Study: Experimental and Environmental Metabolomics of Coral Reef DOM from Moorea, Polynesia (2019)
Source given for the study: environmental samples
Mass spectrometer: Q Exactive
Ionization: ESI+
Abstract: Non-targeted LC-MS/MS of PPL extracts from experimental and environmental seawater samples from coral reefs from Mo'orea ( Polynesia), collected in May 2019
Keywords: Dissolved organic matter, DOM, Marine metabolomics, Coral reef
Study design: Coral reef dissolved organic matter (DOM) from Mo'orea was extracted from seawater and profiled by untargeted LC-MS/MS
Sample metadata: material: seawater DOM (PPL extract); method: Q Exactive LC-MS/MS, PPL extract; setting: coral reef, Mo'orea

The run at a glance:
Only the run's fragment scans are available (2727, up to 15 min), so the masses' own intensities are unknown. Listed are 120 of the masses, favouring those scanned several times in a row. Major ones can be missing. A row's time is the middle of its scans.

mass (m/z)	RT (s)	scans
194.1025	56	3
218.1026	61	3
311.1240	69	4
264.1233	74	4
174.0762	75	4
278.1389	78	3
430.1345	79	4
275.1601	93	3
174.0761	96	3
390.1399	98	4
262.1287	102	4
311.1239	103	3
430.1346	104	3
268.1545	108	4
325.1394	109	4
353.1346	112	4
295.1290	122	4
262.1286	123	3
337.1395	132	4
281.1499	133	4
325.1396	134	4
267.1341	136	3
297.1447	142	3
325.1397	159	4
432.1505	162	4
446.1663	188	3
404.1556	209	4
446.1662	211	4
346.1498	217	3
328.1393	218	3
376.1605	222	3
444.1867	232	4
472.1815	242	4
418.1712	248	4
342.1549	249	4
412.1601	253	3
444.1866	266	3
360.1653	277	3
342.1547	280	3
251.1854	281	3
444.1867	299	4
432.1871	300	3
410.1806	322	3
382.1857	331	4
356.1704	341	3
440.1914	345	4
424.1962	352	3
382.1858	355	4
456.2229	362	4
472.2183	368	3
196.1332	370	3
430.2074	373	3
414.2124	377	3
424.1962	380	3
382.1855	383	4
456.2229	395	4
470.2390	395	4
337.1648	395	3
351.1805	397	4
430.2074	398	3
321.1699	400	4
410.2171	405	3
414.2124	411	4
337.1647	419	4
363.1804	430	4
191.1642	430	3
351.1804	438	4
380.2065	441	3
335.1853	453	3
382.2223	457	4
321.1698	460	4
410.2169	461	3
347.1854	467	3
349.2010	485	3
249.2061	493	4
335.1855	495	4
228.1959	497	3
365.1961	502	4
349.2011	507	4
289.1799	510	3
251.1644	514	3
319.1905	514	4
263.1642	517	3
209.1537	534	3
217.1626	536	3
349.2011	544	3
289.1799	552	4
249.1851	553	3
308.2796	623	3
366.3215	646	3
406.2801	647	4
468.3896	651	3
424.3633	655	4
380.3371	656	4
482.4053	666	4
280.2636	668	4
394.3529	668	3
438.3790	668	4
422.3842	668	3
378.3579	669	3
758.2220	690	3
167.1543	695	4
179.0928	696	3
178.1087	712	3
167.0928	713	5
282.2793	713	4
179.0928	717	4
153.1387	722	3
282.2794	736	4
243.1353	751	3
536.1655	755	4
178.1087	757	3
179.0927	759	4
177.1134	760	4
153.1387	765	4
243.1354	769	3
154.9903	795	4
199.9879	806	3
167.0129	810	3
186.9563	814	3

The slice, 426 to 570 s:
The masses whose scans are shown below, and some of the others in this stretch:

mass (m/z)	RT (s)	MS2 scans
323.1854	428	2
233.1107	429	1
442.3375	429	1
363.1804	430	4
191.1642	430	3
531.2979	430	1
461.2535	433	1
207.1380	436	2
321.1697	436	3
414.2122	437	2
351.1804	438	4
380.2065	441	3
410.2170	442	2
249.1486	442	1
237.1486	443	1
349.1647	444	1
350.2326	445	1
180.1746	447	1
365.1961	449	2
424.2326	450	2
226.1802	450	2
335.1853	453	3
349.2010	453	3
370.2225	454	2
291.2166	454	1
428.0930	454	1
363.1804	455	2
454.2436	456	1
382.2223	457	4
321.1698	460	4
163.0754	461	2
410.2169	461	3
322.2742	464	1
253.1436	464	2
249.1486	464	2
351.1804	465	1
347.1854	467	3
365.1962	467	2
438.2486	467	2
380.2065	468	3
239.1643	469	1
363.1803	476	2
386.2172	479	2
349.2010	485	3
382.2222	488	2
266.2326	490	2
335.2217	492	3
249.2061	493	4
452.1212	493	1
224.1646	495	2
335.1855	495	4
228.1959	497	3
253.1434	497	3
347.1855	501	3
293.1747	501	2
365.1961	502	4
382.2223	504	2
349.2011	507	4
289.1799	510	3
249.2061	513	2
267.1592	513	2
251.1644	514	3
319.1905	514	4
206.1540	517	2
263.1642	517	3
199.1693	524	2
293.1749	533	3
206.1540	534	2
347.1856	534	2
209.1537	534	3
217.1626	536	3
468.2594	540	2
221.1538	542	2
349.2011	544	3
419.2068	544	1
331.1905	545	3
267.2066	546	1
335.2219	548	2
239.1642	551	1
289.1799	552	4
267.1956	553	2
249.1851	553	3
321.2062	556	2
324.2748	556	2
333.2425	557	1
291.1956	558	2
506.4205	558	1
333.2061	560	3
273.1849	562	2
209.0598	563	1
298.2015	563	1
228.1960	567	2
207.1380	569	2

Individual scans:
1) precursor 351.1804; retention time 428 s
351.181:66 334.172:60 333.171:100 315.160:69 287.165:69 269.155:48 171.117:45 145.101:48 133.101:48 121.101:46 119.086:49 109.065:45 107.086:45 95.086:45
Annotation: Likely formula C19H26O6 ([M+H]+, ion C19H27O6+).
Peak formulas, by exact mass: 95.086 = C7H11+ | 107.086 = C8H11+ | 109.065 = C7H9O+ | 119.086 = C9H11+ | 121.101 = C9H13+ | 133.101 = C10H13+ | 145.101 = C11H13+ | 171.117 = C13H15+ | 269.155 = C18H21O2+ | 287.165 = C18H23O3+ loss of CH2O2 + H2O | 315.160 = C19H23O4+ loss of 2 H2O | 351.181 = C19H27O6+ precursor

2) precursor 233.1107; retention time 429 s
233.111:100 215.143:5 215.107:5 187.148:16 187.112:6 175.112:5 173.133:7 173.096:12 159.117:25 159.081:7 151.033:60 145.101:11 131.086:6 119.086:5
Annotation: Tentatively N-Cyclohexyl-1,3-benzothiazol-2-amine, c1ccc2sc(NC3CCCCC3)nc2c1 or a related isomer (C13H16N2S, [M+H]+).
Peak formulas, by exact mass: 119.086 = C9H11+ | 131.086 = C10H11+ | 145.101 = C11H13+ loss of C2H4N2S | 151.033 = C7H7N2S+ loss of C6H10 | 159.117 = C12H15+ loss of CH2N2S | 173.133 = C13H17+ loss of N2S | 233.111 = C13H17N2S+ precursor
Candidates for C13H16N2S [M+H]+, with the chance of each: N-Cyclohexyl-1,3-benzothiazol-2-amine, c1ccc2sc(NC3CCCCC3)nc2c1: 12% | none of these: 88%

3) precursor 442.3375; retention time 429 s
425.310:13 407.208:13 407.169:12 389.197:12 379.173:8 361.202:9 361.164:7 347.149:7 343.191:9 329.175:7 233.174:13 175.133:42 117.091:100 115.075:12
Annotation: Tentatively PPG (7), CC(O)COC(C)COC(C)COC(C)COC(C)COC(C)COC(C)CO or a related isomer (C21H44O8, [M+NH4]+). A better scan would help confirm this.
Peak formulas, by exact mass: 115.075 = C6H11O2+ | 117.091 = C6H13O2+ | 175.133 = C9H19O3+ | 233.174 = C12H25O4+ | 425.310 = C21H45O8+ loss of NH3
Candidates for C21H44O8 [M+NH4]+, with the chance of each: PPG (7), CC(O)COC(C)COC(C)COC(C)COC(C)COC(C)COC(C)CO: 7% | OCCCOCCCOCCCOCCCOCCCOCCCOCCCO: 3% | none of these: 90%

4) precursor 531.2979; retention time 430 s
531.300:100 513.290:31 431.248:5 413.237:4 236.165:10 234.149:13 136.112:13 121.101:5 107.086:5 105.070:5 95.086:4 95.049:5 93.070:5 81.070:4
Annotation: Small ions: 136.112 C9H14N+, 121.101 C9H13+, 107.086 C8H11+, 105.070 C8H9+, 95.086 C7H11+, 95.049 C6H7O+, 93.070 C7H9+, 81.070 C6H9+. No confident formula. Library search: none.

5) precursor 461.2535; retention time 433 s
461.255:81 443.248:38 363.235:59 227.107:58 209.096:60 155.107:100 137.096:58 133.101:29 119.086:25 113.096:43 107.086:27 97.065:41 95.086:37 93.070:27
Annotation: Likely formula C26H36O7 ([M+H]+, ion C26H37O7+).
Peak formulas, by exact mass: 93.070 = C7H9+ | 95.086 = C7H11+ | 97.065 = C6H9O+ | 107.086 = C8H11+ | 113.096 = C7H13O+ | 119.086 = C9H11+ | 133.101 = C10H13+ | 137.096 = C9H13O+ | 155.107 = C9H15O2+ | 209.096 = C15H13O+ | 227.107 = C15H15O2+ | 461.255 = C26H37O7+ precursor

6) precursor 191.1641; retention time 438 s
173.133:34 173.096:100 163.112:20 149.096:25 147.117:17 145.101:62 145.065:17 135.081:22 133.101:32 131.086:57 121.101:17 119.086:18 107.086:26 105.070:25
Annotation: Ion formula probably C10H23O3+. A better scan would help confirm this. Much of the strong signal is not assigned to this ion.

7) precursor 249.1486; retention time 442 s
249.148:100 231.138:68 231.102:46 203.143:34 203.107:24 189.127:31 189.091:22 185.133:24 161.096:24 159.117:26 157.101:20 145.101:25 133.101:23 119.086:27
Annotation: Likely formula C15H20O3 ([M+H]+, ion C15H21O3+). Likely class: Prenol lipids.
Peak formulas, by exact mass: 119.086 = C9H11+ | 133.101 = C10H13+ | 145.101 = C11H13+ | 157.101 = C12H13+ loss of C3H8O3 | 159.117 = C12H15+ loss of C3H6O3 | 161.096 = C11H13O+ loss of C4H8O2 | 185.133 = C14H17+ loss of CH2O2 + H2O | 189.091 = C12H13O2+ loss of C3H8O | 189.127 = C13H17O+ loss of C2H4O2 | 203.107 = C13H15O2+ loss of C2H6O | 203.143 = C14H19O+ loss of CH2O2 | 231.138 = C15H19O2+ loss of H2O | 249.148 = C15H21O3+ precursor

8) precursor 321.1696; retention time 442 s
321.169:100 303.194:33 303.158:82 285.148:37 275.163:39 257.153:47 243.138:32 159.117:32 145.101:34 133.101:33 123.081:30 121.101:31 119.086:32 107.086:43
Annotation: Likely formula C18H24O5 ([M+H]+, ion C18H25O5+).
Peak formulas, by exact mass: 107.086 = C8H11+ | 119.086 = C9H11+ | 121.101 = C9H13+ | 123.081 = C8H11O+ | 133.101 = C10H13+ | 145.101 = C11H13+ | 159.117 = C12H15+ | 243.138 = C16H19O2+ loss of C2H6O3 | 321.169 = C18H25O5+ precursor

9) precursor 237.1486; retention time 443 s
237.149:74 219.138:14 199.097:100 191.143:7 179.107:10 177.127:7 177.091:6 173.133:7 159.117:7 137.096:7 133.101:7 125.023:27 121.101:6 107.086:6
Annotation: Likely formula C14H20O3 ([M+H]+, ion C14H21O3+).

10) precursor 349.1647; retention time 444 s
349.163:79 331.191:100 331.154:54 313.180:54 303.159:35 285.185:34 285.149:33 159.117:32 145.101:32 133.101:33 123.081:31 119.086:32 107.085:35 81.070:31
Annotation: Likely formula C19H24O6 ([M+H]+, ion C19H25O6+).
Peak formulas, by exact mass: 81.070 = C6H9+ | 107.085 = C8H11+ | 119.086 = C9H11+ | 123.081 = C8H11O+ | 133.101 = C10H13+ | 145.101 = C11H13+ | 159.117 = C12H15+ | 285.149 = C18H21O3+ loss of CH2O2 + H2O | 303.159 = C18H23O4+ loss of CH2O2 | 331.154 = C19H23O5+ loss of H2O | 349.163 = C19H25O6+ precursor

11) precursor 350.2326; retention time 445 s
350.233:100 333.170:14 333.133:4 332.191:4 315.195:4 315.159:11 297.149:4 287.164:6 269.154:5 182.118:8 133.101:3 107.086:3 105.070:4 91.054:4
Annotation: Composition C20H32NO4+; not identified further.
Peak formulas, by exact mass: 91.054 = C7H7+ | 105.070 = C8H9+ | 107.086 = C8H11+ | 133.101 = C10H13+ | 182.118 = C10H16NO2+ | 269.154 = C18H21O2+ | 287.164 = C18H23O3+ | 315.195 = C20H27O3+ loss of H2O + NH3 | 350.233 = C20H32NO4+ precursor

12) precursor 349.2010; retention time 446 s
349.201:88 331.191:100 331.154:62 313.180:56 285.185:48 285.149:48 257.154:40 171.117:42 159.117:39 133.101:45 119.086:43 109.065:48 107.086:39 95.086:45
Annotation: Likely formula C20H28O5 ([M+H]+, ion C20H29O5+).
Peak formulas, by exact mass: 95.086 = C7H11+ | 107.086 = C8H11+ | 109.065 = C7H9O+ | 119.086 = C9H11+ | 133.101 = C10H13+ | 159.117 = C12H15+ | 171.117 = C13H15+ | 257.154 = C17H21O2+ loss of C3H8O3 | 285.149 = C18H21O3+ | 285.185 = C19H25O2+ loss of CH2O2 + H2O | 313.180 = C20H25O3+ loss of 2 H2O | 331.191 = C20H27O4+ loss of H2O | 349.201 = C20H29O5+ precursor

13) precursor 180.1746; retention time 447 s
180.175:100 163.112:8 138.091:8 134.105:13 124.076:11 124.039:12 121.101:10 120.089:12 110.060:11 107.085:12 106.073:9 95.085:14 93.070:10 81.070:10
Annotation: Composition C12H22N+; not identified further. May be an in-source fragment.

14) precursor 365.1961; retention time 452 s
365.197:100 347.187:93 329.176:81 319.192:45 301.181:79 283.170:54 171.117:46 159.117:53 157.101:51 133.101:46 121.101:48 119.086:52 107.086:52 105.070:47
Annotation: Likely formula C20H28O6 ([M+H]+, ion C20H29O6+). A better scan would help confirm this.
Peak formulas, by exact mass: 105.070 = C8H9+ | 107.086 = C8H11+ | 119.086 = C9H11+ | 121.101 = C9H13+ | 133.101 = C10H13+ | 157.101 = C12H13+ | 159.117 = C12H15+ | 171.117 = C13H15+ | 283.170 = C19H23O2+ | 329.176 = C20H25O4+ loss of 2 H2O | 347.187 = C20H27O5+ loss of H2O | 365.197 = C20H29O6+ precursor

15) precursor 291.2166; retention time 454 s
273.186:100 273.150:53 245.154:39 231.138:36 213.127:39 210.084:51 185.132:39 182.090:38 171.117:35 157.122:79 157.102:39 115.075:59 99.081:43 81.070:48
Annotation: Ion formula probably C15H31O5+. A better scan would help confirm this.
Peak formulas, by exact mass: 81.070 = C6H9+ | 99.081 = C6H11O+ | 115.075 = C6H11O2+ | 157.102 = C12H13+ | 157.122 = C9H17O2+

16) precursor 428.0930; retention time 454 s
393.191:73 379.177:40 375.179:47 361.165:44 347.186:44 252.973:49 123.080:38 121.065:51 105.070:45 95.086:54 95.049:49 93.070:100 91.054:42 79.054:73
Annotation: Small ions: 123.080 C8H11O+, 121.065 C8H9O+, 105.070 C8H9+, 95.086 C7H11+, 95.049 C6H7O+, 93.070 C7H9+, 91.054 C7H7+, 79.054 C6H7+. No confident formula. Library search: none.

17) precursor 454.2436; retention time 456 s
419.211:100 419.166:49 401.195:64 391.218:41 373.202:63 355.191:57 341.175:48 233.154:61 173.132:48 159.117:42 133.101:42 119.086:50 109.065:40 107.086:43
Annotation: Likely formula C23H32O8 ([M+NH4]+, ion C23H36NO8+).
Peak formulas, by exact mass: 107.086 = C8H11+ | 109.065 = C7H9O+ | 119.086 = C9H11+ | 133.101 = C10H13+ | 159.117 = C12H15+ | 173.132 = C13H17+ | 233.154 = C15H21O2+ | 341.175 = C21H25O4+ | 355.191 = C22H27O4+ | 373.202 = C22H29O5+

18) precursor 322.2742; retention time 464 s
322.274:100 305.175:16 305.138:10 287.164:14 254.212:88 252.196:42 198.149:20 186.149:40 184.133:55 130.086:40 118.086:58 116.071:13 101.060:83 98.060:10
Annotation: Likely formula C20H35NO2 ([M+H]+, ion C20H36NO2+).
Peak formulas, by exact mass: 98.060 = C5H8NO+ | 101.060 = C5H9O2+ | 116.071 = C5H10NO2+ | 118.086 = C5H12NO2+ | 130.086 = C6H12NO2+ | 184.133 = C10H18NO2+ | 186.149 = C10H20NO2+ | 198.149 = C11H20NO2+ | 252.196 = C15H26NO2+ loss of C5H10 | 254.212 = C15H28NO2+ loss of C5H8 | 322.274 = C20H36NO2+ precursor

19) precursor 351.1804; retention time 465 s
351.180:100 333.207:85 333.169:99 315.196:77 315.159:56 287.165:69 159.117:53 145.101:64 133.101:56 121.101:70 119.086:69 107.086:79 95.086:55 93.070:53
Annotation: Likely formula C19H26O6 ([M+H]+, ion C19H27O6+).
Peak formulas, by exact mass: 93.070 = C7H9+ | 95.086 = C7H11+ | 107.086 = C8H11+ | 119.086 = C9H11+ | 121.101 = C9H13+ | 133.101 = C10H13+ | 145.101 = C11H13+ | 159.117 = C12H15+ | 287.165 = C18H23O3+ loss of CH2O2 + H2O | 315.159 = C19H23O4+ loss of 2 H2O | 333.169 = C19H25O5+ loss of H2O | 351.180 = C19H27O6+ precursor

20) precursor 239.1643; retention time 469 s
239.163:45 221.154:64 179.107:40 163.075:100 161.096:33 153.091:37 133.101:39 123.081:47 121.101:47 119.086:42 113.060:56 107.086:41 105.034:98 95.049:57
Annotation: Likely formula C14H22O3 ([M+H]+, ion C14H23O3+).
Peak formulas, by exact mass: 95.049 = C6H7O+ | 105.034 = C7H5O+ | 107.086 = C8H11+ | 113.060 = C6H9O2+ | 119.086 = C9H11+ | 121.101 = C9H13+ | 123.081 = C8H11O+ | 133.101 = C10H13+ | 153.091 = C9H13O2+ loss of C5H10O | 161.096 = C11H13O+ | 179.107 = C11H15O2+ loss of C3H8O | 221.154 = C14H21O2+ loss of H2O | 239.163 = C14H23O3+ precursor

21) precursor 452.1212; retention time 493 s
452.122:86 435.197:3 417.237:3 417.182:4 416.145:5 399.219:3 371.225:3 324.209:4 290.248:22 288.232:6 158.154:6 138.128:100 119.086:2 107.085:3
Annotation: Small ions: 158.154 C9H20NO+, 138.128 C9H16N+. No confident formula. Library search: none.

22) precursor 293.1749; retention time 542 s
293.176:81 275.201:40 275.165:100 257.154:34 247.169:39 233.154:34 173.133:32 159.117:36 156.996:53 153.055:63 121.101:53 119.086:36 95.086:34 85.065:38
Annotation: Composition C17H25O4+; not identified further.
Peak formulas, by exact mass: 85.065 = C5H9O+ | 95.086 = C7H11+ | 119.086 = C9H11+ | 121.101 = C9H13+ | 153.055 = C8H9O3+ | 159.117 = C12H15+ | 173.133 = C13H17+ | 233.154 = C15H21O2+ loss of C2H4O2 | 247.169 = C16H23O2+ loss of CH2O2 | 257.154 = C17H21O2+ loss of 2 H2O | 293.176 = C17H25O4+ precursor

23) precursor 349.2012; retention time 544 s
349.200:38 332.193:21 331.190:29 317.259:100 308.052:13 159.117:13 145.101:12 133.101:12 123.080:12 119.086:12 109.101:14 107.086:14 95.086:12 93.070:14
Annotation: Likely formula C20H28O5 ([M+H]+, ion C20H29O5+).
Peak formulas, by exact mass: 93.070 = C7H9+ | 95.086 = C7H11+ | 107.086 = C8H11+ | 109.101 = C8H13+ | 119.086 = C9H11+ | 123.080 = C8H11O+ | 133.101 = C10H13+ | 145.101 = C11H13+ | 159.117 = C12H15+ | 331.190 = C20H27O4+ loss of H2O | 349.200 = C20H29O5+ precursor

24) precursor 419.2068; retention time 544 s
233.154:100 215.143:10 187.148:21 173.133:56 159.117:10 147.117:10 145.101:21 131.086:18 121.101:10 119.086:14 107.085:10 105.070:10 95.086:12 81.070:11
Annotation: Likely formula C23H30O7 ([M+H]+, ion C23H31O7+).
Peak formulas, by exact mass: 81.070 = C6H9+ | 95.086 = C7H11+ | 105.070 = C8H9+ | 107.085 = C8H11+ | 119.086 = C9H11+ | 121.101 = C9H13+ | 131.086 = C10H11+ | 145.101 = C11H13+ | 147.117 = C11H15+ | 159.117 = C12H15+ | 173.133 = C13H17+ | 187.148 = C14H19+ | 215.143 = C15H19O+ | 233.154 = C15H21O2+

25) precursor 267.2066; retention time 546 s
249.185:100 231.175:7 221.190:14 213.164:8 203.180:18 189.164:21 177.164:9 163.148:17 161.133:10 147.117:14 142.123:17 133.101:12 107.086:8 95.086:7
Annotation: Composition C15H27N2O2+; not identified further. A better scan would help confirm this.

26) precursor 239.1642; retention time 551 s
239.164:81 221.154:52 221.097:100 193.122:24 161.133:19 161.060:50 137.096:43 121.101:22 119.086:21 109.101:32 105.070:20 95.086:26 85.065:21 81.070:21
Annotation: Likely formula C14H22O3 ([M+H]+, ion C14H23O3+).
Peak formulas, by exact mass: 81.070 = C6H9+ | 85.065 = C5H9O+ | 95.086 = C7H11+ | 105.070 = C8H9+ | 109.101 = C8H13+ | 119.086 = C9H11+ | 121.101 = C9H13+ | 137.096 = C9H13O+ | 161.133 = C12H17+ loss of C2H6O3 | 193.122 = C12H17O2+ loss of C2H6O | 221.154 = C14H21O2+ loss of H2O | 239.164 = C14H23O3+ precursor

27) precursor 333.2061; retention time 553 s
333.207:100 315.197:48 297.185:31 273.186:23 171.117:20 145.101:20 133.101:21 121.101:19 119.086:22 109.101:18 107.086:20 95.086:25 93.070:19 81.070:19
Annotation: Composition C20H29O4+; not identified further.
Peak formulas, by exact mass: 81.070 = C6H9+ | 93.070 = C7H9+ | 95.086 = C7H11+ | 107.086 = C8H11+ | 109.101 = C8H13+ | 119.086 = C9H11+ | 121.101 = C9H13+ | 133.101 = C10H13+ | 145.101 = C11H13+ | 171.117 = C13H15+ | 273.186 = C18H25O2+ loss of C2H4O2 | 297.185 = C20H25O2+ loss of 2 H2O | 333.207 = C20H29O4+ precursor

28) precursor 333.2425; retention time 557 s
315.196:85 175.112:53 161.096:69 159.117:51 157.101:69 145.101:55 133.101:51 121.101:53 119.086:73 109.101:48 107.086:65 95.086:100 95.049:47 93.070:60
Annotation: Composition C21H33O3+; not identified further.
Peak formulas, by exact mass: 93.070 = C7H9+ | 95.049 = C6H7O+ | 95.086 = C7H11+ | 107.086 = C8H11+ | 109.101 = C8H13+ | 119.086 = C9H11+ | 121.101 = C9H13+ | 133.101 = C10H13+ | 145.101 = C11H13+ | 157.101 = C12H13+ | 159.117 = C12H15+ | 161.096 = C11H13O+ | 175.112 = C12H15O+

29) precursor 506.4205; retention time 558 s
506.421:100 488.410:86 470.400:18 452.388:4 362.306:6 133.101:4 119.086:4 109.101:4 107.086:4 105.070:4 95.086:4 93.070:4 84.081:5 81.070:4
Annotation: Composition C31H56NO4+; not identified further.
Peak formulas, by exact mass: 81.070 = C6H9+ | 84.081 = C5H10N+ | 93.070 = C7H9+ | 95.086 = C7H11+ | 105.070 = C8H9+ | 107.086 = C8H11+ | 109.101 = C8H13+ | 119.086 = C9H11+ | 133.101 = C10H13+ | 362.306 = C23H40NO2+ | 452.388 = C31H50NO+ loss of 3 H2O | 470.400 = C31H52NO2+ loss of 2 H2O | 488.410 = C31H54NO3+ loss of H2O | 506.421 = C31H56NO4+ precursor

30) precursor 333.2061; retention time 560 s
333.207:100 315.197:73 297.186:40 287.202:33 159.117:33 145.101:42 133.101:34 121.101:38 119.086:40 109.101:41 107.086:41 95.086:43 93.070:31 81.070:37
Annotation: Composition C20H29O4+; not identified further.
Peak formulas, by exact mass: 81.070 = C6H9+ | 93.070 = C7H9+ | 95.086 = C7H11+ | 107.086 = C8H11+ | 109.101 = C8H13+ | 119.086 = C9H11+ | 121.101 = C9H13+ | 133.101 = C10H13+ | 145.101 = C11H13+ | 159.117 = C12H15+ | 287.202 = C19H27O2+ loss of CH2O2 | 333.207 = C20H29O4+ precursor

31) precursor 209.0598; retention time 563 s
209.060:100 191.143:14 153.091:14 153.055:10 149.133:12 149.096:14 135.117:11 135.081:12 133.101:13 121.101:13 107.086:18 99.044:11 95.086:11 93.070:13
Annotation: Ion formula probably C14H9O2+.

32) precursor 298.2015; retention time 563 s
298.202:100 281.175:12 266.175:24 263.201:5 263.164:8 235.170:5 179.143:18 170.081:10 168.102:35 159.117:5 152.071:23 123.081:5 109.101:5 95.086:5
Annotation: Composition C16H28NO4+; not identified further.
Peak formulas, by exact mass: 95.086 = C7H11+ | 109.101 = C8H13+ | 123.081 = C8H11O+ | 152.071 = C8H10NO2+ | 159.117 = C12H15+ | 168.102 = C9H14NO2+ | 170.081 = C8H12NO3+ | 179.143 = C12H19O+ | 235.170 = C15H23O2+ loss of CH5NO2 | 263.164 = C16H23O3+ loss of H2O + NH3 | 266.175 = C15H24NO3+ loss of CH4O | 281.175 = C16H25O4+ loss of NH3 | 298.202 = C16H28NO4+ precursor

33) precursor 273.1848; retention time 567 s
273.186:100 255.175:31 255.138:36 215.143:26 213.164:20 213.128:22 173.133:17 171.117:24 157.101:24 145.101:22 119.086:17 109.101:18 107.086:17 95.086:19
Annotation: Composition C18H25O2+; not identified further.
Peak formulas, by exact mass: 95.086 = C7H11+ | 107.086 = C8H11+ | 109.101 = C8H13+ | 119.086 = C9H11+ | 145.101 = C11H13+ | 157.101 = C12H13+ | 171.117 = C13H15+ | 173.133 = C13H17+ | 213.128 = C15H17O+ loss of C3H8O | 213.164 = C16H21+ loss of C2H4O2 | 215.143 = C15H19O+ loss of C3H6O | 255.175 = C18H23O+ loss of H2O | 273.186 = C18H25O2+ precursor

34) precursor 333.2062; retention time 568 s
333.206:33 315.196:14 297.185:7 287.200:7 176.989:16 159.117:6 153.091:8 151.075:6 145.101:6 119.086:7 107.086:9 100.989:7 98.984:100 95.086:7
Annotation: Composition C20H29O4+; not identified further. Much of the strong signal is not assigned to this ion.

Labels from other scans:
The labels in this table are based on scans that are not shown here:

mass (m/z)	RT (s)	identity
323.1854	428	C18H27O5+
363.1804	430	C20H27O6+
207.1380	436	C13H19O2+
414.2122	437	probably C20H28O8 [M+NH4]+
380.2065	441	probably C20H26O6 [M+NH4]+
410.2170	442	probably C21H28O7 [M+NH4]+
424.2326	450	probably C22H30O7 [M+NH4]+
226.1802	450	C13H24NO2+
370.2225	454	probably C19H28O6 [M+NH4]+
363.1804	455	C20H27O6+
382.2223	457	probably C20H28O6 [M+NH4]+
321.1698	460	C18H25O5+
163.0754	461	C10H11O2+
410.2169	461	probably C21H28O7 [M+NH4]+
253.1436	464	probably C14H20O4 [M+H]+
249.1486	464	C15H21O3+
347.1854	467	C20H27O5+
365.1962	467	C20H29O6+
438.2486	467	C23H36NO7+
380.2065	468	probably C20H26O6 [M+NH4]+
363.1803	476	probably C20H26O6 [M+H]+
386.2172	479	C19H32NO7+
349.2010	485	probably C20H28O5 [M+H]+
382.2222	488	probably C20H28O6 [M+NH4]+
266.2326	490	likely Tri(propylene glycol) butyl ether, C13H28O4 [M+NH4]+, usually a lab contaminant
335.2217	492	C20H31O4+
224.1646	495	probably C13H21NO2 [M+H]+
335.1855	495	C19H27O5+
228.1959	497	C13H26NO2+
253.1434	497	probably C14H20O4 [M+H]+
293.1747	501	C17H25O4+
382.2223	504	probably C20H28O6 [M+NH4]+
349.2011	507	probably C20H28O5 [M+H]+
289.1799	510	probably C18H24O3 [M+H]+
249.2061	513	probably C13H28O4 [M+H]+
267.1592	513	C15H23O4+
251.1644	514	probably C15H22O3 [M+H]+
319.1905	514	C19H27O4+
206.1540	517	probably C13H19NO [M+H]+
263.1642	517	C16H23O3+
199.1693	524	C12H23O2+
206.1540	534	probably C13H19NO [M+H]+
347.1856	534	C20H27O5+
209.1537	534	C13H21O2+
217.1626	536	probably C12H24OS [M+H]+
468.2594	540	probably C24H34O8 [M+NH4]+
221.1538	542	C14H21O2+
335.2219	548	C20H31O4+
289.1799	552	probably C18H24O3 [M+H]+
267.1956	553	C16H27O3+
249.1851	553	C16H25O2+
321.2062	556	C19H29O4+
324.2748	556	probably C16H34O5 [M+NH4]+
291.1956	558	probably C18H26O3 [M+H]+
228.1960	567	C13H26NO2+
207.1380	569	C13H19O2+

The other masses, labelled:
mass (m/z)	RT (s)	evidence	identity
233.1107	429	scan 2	tentatively N-Cyclohexyl-1,3-benzothiazol-2-amine or an isomer, C13H16N2S [M+H]+, usually a lab contaminant
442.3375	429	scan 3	tentatively PPG (7) or an isomer, C21H44O8 [M+NH4]+, usually a lab contaminant
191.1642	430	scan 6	tentatively C10H23O3+ (the spectrum may be mixed)
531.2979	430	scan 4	unlabelled
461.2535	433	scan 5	probably C26H36O7 [M+H]+
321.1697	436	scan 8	probably C18H24O5 [M+H]+
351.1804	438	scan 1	probably C19H26O6 [M+H]+
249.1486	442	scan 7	probably C15H20O3 [M+H]+
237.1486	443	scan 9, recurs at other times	probably C14H20O3 [M+H]+ (perhaps background, or a peak's tail)
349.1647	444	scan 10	probably C19H24O6 [M+H]+
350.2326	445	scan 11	C20H32NO4+
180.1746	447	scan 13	probably C12H22N+
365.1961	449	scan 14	probably C20H28O6 [M+H]+
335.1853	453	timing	probably [M+H-H2O]+ of the molecule that gives 370.2225 (C19H28O6)
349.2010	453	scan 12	probably C20H28O5 [M+H]+
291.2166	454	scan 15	tentatively C15H31O5+
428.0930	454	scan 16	unlabelled
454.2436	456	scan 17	probably C23H32O8 [M+NH4]+
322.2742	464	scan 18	probably C20H35NO2 [M+H]+
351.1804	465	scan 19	probably C19H26O6 [M+H]+
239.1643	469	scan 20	probably C14H22O3 [M+H]+
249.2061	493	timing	probably [M+H]+ of the molecule that gives 266.2326 (likely Tri(propylene glycol) butyl ether), usually a lab contaminant
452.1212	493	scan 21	unlabelled
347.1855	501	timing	probably [M+H-H2O]+ of the molecule that gives 382.2223 (C20H28O6)
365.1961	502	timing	probably [M+H]+ of the molecule that gives 382.2223 (C20H28O6)
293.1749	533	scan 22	C17H25O4+
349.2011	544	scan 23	probably C20H28O5 [M+H]+
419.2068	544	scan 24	probably C23H30O7 [M+H]+
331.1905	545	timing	probably [M+H-H2O]+ of the molecule that gives 349.2011 (C20H28O5)
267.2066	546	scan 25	probably C15H27N2O2+
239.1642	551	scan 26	probably C14H22O3 [M+H]+
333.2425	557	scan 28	C21H33O3+
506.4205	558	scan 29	C31H56NO4+
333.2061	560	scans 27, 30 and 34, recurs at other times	C20H29O4+ (perhaps background, or a peak's tail)
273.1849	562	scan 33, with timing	probably [M+H-H2O]+ of the molecule that gives 291.1956 (C18H26O3)
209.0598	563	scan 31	tentatively C14H9O2+
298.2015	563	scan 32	C16H28NO4+

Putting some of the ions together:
- At 454 s, 2 masses probably come from one molecule, C19H28O6: 370.2225 [M+NH4]+ and 335.1853 [M+H-H2O]+.
- At 490 s, 2 masses probably come from one molecule, likely Tri(propylene glycol) butyl ether (C13H28O4), usually a lab contaminant: 266.2326 [M+NH4]+ and 249.2061 [M+H]+.
- At 504 s, 3 masses probably come from one molecule, C20H28O6: 382.2223 [M+NH4]+, 365.1961 [M+H]+ and 347.1855 [M+H-H2O]+.
- At 544 s, 2 masses probably come from one molecule, C20H28O5: 349.2011 [M+H]+ and 331.1905 [M+H-H2O]+.
- At 558 s, 2 masses probably come from one molecule, C18H26O3: 291.1956 [M+H]+ and 273.1849 [M+H-H2O]+.